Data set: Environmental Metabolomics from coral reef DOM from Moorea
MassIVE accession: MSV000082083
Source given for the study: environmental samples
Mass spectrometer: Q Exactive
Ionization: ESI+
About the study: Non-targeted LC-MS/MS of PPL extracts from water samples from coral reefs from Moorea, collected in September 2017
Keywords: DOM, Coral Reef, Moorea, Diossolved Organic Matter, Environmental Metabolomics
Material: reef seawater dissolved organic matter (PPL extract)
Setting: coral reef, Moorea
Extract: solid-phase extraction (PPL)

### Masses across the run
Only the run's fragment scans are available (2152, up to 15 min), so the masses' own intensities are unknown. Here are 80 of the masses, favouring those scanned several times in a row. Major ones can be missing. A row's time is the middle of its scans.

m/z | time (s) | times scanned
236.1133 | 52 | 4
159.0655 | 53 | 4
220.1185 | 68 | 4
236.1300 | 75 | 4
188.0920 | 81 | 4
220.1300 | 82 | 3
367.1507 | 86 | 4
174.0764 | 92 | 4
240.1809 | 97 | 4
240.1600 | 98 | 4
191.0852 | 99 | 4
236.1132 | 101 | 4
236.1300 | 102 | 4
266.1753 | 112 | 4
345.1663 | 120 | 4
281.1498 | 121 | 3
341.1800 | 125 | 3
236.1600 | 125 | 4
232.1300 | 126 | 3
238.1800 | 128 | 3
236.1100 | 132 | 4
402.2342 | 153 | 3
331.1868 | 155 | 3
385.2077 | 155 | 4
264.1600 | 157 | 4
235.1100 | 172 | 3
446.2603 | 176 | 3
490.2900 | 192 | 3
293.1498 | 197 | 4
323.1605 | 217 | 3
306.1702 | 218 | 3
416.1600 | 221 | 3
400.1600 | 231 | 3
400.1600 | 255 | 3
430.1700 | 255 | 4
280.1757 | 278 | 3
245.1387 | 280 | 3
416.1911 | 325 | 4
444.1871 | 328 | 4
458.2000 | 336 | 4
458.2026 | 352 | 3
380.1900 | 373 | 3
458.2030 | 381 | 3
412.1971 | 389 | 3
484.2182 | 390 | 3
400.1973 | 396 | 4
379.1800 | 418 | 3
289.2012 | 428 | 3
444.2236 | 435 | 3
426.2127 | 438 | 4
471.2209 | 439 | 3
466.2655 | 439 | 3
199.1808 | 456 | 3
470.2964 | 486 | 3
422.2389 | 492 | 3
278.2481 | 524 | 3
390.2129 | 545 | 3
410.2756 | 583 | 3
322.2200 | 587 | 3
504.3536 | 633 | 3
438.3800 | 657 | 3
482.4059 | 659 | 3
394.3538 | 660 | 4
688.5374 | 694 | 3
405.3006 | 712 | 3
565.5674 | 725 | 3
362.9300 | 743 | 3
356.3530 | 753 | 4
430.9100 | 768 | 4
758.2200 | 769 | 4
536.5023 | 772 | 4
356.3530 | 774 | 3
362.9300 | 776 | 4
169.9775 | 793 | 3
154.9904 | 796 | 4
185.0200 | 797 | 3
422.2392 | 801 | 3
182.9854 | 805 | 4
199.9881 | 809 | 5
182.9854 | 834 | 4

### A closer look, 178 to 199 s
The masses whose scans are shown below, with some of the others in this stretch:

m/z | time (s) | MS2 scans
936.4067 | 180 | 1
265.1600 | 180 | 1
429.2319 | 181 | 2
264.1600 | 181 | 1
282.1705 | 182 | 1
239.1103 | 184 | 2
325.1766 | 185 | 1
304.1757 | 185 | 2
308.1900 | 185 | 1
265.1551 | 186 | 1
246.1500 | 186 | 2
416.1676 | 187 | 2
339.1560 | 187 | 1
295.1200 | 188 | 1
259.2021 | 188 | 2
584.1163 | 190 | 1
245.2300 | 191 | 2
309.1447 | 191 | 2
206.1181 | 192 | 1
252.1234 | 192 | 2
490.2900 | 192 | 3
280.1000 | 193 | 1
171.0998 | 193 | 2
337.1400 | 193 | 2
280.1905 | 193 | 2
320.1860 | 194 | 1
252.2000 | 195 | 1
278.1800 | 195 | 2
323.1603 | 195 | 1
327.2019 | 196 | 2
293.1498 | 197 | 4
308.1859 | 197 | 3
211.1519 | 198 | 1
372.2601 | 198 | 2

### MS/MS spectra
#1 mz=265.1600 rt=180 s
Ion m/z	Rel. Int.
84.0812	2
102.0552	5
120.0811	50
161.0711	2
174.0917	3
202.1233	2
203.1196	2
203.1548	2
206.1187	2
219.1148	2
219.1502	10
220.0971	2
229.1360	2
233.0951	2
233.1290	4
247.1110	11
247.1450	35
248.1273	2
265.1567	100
Small ions: 102.0552 C4H8NO2+. No formula scored well. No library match.

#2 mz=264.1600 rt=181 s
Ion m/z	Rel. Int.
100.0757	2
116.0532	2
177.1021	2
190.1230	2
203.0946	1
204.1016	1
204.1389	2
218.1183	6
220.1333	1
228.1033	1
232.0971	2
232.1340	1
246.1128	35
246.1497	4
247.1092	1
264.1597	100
Ion formula C15H22NO3+; adduct and structure open.

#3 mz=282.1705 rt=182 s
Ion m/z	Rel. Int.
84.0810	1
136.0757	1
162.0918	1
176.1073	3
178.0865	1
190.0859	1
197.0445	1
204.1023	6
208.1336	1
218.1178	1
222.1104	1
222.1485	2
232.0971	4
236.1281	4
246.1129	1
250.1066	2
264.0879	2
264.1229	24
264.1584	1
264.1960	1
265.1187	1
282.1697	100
Ion C15H24NO4+, likely [M+H]+ of C15H23NO4; structure open.

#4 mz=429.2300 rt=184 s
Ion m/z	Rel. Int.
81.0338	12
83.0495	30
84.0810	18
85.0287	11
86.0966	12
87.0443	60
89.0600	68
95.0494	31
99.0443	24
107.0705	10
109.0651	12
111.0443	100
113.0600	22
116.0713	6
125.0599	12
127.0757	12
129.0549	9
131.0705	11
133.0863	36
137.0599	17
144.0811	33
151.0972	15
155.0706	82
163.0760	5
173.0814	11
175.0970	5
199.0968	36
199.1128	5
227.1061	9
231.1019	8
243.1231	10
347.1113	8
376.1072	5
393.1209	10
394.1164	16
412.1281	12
Small ions: 173.0814 C8H13O4+, 155.0706 C8H11O3+, 151.0972 C6H15O4+, 144.0811 C10H10N+, 137.0599 C8H9O2+, 133.0863 C6H13O3+, 131.0705 C6H11O3+, 129.0549 C6H9O3+, 127.0757 C7H11O2+, 125.0599 C7H9O2+, 116.0713 C5H10NO2+, 113.0600 C6H9O2+, 111.0443 C6H7O2+, 109.0651 C7H9O+, 107.0705 C4H11O3+, 99.0443 C5H7O2+, 95.0494 C6H7O+, 89.0600 C4H9O2+, 87.0443 C4H7O2+, 86.0966 C5H12N+, 85.0287 C4H5O2+, 84.0810 C5H10N+, 83.0495 C5H7O+, 81.0338 C5H5O+. No formula scored well. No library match.

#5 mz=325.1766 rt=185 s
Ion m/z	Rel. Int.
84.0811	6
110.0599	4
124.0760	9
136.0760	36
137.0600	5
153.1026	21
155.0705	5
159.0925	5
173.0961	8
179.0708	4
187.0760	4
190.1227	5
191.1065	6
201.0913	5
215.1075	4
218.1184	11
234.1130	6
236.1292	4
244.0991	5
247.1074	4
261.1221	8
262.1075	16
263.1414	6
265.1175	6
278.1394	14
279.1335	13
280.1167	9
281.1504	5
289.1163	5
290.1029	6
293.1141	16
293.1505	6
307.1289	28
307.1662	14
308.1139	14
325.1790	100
Losses from the precursor: H2O to 307.1662, CH4O to 293.1505, C2H6O to 279.1335, C3H9NO2 to 234.1130. Small ions: 155.0705 C8H11O3+, 153.1026 C8H13N2O+, 137.0600 C8H9O2+, 136.0760 C8H10NO+, 124.0760 C7H10NO+, 110.0599 C6H8NO+, 84.0811 C5H10N+. No formula scored well. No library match.

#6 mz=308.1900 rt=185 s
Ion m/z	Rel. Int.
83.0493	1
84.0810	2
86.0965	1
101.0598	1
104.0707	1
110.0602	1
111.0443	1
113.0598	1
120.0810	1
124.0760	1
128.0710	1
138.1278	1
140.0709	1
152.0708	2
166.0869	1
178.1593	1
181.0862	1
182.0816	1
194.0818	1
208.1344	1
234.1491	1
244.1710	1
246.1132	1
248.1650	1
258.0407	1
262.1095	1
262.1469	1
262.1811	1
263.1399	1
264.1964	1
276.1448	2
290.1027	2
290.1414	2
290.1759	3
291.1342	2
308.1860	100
Losses from the precursor: C2H6O to 262.1469. Small ions: 138.1278 C9H16N+, 120.0810 C8H10N+, 104.0707 C4H10NO2+, 101.0598 C5H9O2+, 86.0965 C5H12N+, 84.0810 C5H10N+, 83.0493 C5H7O+. No formula scored well. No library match.

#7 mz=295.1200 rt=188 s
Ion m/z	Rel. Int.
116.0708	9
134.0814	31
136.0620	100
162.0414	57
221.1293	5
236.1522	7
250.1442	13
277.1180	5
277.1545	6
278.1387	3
Small ions: 136.0620 C5H6N5+, 116.0708 C5H10NO2+. No formula scored well. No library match.

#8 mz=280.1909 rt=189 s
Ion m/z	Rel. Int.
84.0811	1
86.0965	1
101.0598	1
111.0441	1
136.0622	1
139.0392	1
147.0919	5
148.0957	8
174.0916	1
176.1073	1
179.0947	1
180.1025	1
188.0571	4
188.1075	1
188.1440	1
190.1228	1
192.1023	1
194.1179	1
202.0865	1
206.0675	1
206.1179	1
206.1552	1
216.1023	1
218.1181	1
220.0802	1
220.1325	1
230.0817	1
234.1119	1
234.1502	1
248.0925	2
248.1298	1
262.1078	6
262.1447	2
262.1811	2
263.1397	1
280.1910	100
Ion formula probably C16H26NO3+. A better scan would help confirm this.

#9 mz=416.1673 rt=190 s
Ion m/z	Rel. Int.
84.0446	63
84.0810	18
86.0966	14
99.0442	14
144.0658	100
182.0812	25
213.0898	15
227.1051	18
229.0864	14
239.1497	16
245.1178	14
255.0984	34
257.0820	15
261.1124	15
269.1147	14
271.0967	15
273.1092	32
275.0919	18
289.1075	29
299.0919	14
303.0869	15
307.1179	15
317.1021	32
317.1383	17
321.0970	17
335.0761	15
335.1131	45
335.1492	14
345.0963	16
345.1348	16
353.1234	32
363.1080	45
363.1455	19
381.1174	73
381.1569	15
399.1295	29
Small ions: 144.0658 C6H10NO3+, 99.0442 C5H7O2+, 86.0966 C5H12N+, 84.0810 C5H10N+, 84.0446 C4H6NO+. Ranked ion formulas (unconfirmed): C17H26N3O9+ 0.28. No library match.

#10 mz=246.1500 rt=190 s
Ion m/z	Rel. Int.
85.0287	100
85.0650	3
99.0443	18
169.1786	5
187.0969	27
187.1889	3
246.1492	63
Ion formula probably C15H20NO2+. (p = 0.88).
Assigned peaks: 246.1492 C15H20NO2+ (precursor) | 99.0443 C5H7O2+ | 85.0287 C4H5O2+

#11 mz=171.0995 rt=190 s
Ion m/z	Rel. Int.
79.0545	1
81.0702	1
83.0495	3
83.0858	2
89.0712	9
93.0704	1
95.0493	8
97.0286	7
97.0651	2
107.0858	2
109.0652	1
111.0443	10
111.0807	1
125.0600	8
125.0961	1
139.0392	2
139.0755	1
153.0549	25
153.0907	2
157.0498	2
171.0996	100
Ion formula probably C7H16NaO3+. This ion alone may not settle the call.

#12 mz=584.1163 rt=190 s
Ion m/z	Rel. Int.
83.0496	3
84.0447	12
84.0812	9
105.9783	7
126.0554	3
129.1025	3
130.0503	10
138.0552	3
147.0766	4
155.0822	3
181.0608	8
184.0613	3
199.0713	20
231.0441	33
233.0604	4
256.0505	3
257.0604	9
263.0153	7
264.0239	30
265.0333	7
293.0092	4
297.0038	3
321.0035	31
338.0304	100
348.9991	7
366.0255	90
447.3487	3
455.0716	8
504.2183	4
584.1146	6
Small ions: 130.0503 C5H8NO3+, 84.0812 C5H10N+, 84.0447 C4H6NO+. No formula scored well. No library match.

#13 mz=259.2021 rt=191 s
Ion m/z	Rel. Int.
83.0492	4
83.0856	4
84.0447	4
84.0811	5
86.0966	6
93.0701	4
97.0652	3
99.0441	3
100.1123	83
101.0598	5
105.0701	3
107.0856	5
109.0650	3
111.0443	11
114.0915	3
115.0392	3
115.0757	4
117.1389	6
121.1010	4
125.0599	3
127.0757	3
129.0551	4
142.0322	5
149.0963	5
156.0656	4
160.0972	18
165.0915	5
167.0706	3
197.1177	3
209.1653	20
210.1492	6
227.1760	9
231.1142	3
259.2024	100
Tentatively 7-(6-aminohexylamino)-7-oxoheptanoic acid, NCCCCCCNC(=O)CCCCCC(=O)O or a related isomer (C13H26N2O3, [M+H]+). (p = 0.51).
Ranked candidates for C13H26N2O3 [M+H]+: 7-(6-aminohexylamino)-7-oxoheptanoic acid, NCCCCCCNC(=O)CCCCCC(=O)O 0.27 | methyl 6-(6-aminohexylamino)-6-oxohexanoate, COC(=O)CCCCC(=O)NCCCCCCN 0.03 | other 0.70
Assigned peaks: 259.2024 C13H27N2O3+ (precursor) | 227.1760 C12H23N2O2+ (CH4O lost) | 210.1492 C12H20NO2+ | 209.1653 C12H21N2O+ | 160.0972 C7H14NO3+ (C6H13N lost) | 149.0963 C10H13O+ | 129.0551 C6H9O3+ | 121.1010 C9H13+ | 117.1389 C6H17N2+ | 115.0757 C6H11O2+ | 111.0443 C6H7O2+ | 107.0856 C8H11+ | 101.0598 C5H9O2+ | 100.1123 C6H14N+ | 93.0701 C7H9+ | 86.0966 C5H12N+ | 84.0811 C5H10N+ | 84.0447 C4H6NO+ | 83.0856 C6H11+ | 83.0492 C5H7O+

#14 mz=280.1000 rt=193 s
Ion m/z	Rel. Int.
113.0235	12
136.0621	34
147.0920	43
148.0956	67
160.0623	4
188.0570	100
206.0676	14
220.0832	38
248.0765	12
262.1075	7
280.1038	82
Small ions: 136.0621 C5H6N5+, 113.0235 C5H5O3+. No formula scored well. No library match.

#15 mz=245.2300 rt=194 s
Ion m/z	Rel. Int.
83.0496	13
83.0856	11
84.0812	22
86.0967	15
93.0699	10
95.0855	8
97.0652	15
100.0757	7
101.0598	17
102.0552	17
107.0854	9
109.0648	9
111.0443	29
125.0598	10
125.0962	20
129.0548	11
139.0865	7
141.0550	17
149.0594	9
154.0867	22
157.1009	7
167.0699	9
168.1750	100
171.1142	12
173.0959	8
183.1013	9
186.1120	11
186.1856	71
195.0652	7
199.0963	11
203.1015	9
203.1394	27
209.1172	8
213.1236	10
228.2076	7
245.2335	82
No formula scored well. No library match.

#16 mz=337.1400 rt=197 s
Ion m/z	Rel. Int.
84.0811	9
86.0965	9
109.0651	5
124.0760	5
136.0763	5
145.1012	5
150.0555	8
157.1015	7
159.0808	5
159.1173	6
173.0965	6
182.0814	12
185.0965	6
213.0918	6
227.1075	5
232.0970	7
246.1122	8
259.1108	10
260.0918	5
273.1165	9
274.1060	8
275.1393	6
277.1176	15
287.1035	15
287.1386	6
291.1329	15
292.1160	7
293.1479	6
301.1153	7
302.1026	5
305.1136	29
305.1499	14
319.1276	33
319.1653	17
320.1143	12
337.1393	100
Ion C16H21N2O6+, likely [M+H]+ of C16H20N2O6; structure open. (p = 0.78).
Assigned peaks: 337.1393 C16H21N2O6+ (precursor) | 320.1143 C16H18NO6+ (NH3 lost) | 305.1136 C15H17N2O5+ (CH4O lost) | 302.1026 C16H16NO5+ (H2O + NH3 lost) | 287.1035 C15H15N2O4+ | 275.1393 C15H19N2O3+ (CH2O3 lost) | 260.0918 C14H14NO4+ (C2H7NO2 lost) | 246.1122 C14H16NO3+ (C2H5NO3 lost) | 232.0970 C13H14NO3+ | 227.1075 C15H15O2+ | 213.0918 C14H13O2+ | 185.0965 C13H13O+ | 182.0814 C9H12NO3+ | 173.0965 C12H13O+ | 159.1173 C12H15+ | 159.0808 C11H11O+ | 157.1015 C12H13+ | 150.0555 C8H8NO2+ | 145.1012 C11H13+ | 136.0763 C8H10NO+ | 124.0760 C7H10NO+ | 109.0651 C7H9O+ | 86.0965 C5H12N+ | 84.0811 C5H10N+

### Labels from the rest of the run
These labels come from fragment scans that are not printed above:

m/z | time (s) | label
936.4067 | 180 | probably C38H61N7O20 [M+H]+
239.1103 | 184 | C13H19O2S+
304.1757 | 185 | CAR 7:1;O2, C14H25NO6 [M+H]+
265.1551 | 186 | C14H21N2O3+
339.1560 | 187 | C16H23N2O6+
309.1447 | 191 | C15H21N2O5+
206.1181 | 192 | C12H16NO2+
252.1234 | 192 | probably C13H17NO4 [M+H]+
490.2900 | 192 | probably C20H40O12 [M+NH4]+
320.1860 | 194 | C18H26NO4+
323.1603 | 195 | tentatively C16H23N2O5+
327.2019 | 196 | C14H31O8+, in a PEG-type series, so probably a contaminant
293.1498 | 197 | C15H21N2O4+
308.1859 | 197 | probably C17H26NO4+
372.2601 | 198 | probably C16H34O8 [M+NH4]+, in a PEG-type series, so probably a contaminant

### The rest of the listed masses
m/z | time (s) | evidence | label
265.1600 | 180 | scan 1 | unassigned
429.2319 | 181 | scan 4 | unassigned
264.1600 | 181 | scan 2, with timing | probably [M+H-H2O]+ of the molecule that gives 282.1705 (C15H23NO4)
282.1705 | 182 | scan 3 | probably C15H23NO4 [M+H]+
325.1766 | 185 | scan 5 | unassigned
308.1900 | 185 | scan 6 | unassigned
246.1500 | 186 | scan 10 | tentatively C15H20NO2+
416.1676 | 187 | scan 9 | unassigned
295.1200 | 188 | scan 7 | unassigned
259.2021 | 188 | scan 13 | tentatively 7-(6-aminohexylamino)-7-oxoheptanoic acid or an isomer, C13H26N2O3 [M+H]+, usually a lab contaminant
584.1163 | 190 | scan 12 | unassigned
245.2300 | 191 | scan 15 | unassigned
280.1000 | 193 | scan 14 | unassigned
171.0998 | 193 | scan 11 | tentatively C7H16NaO3+
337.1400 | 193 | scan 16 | probably C16H20N2O6 [M+H]+
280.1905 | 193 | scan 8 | tentatively C16H26NO3+
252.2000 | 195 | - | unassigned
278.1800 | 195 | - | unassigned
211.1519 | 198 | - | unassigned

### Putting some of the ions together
- At 182 s, 2 masses probably come from one molecule, C15H23NO4: 282.1705 [M+H]+ and 264.1600 [M+H-H2O]+.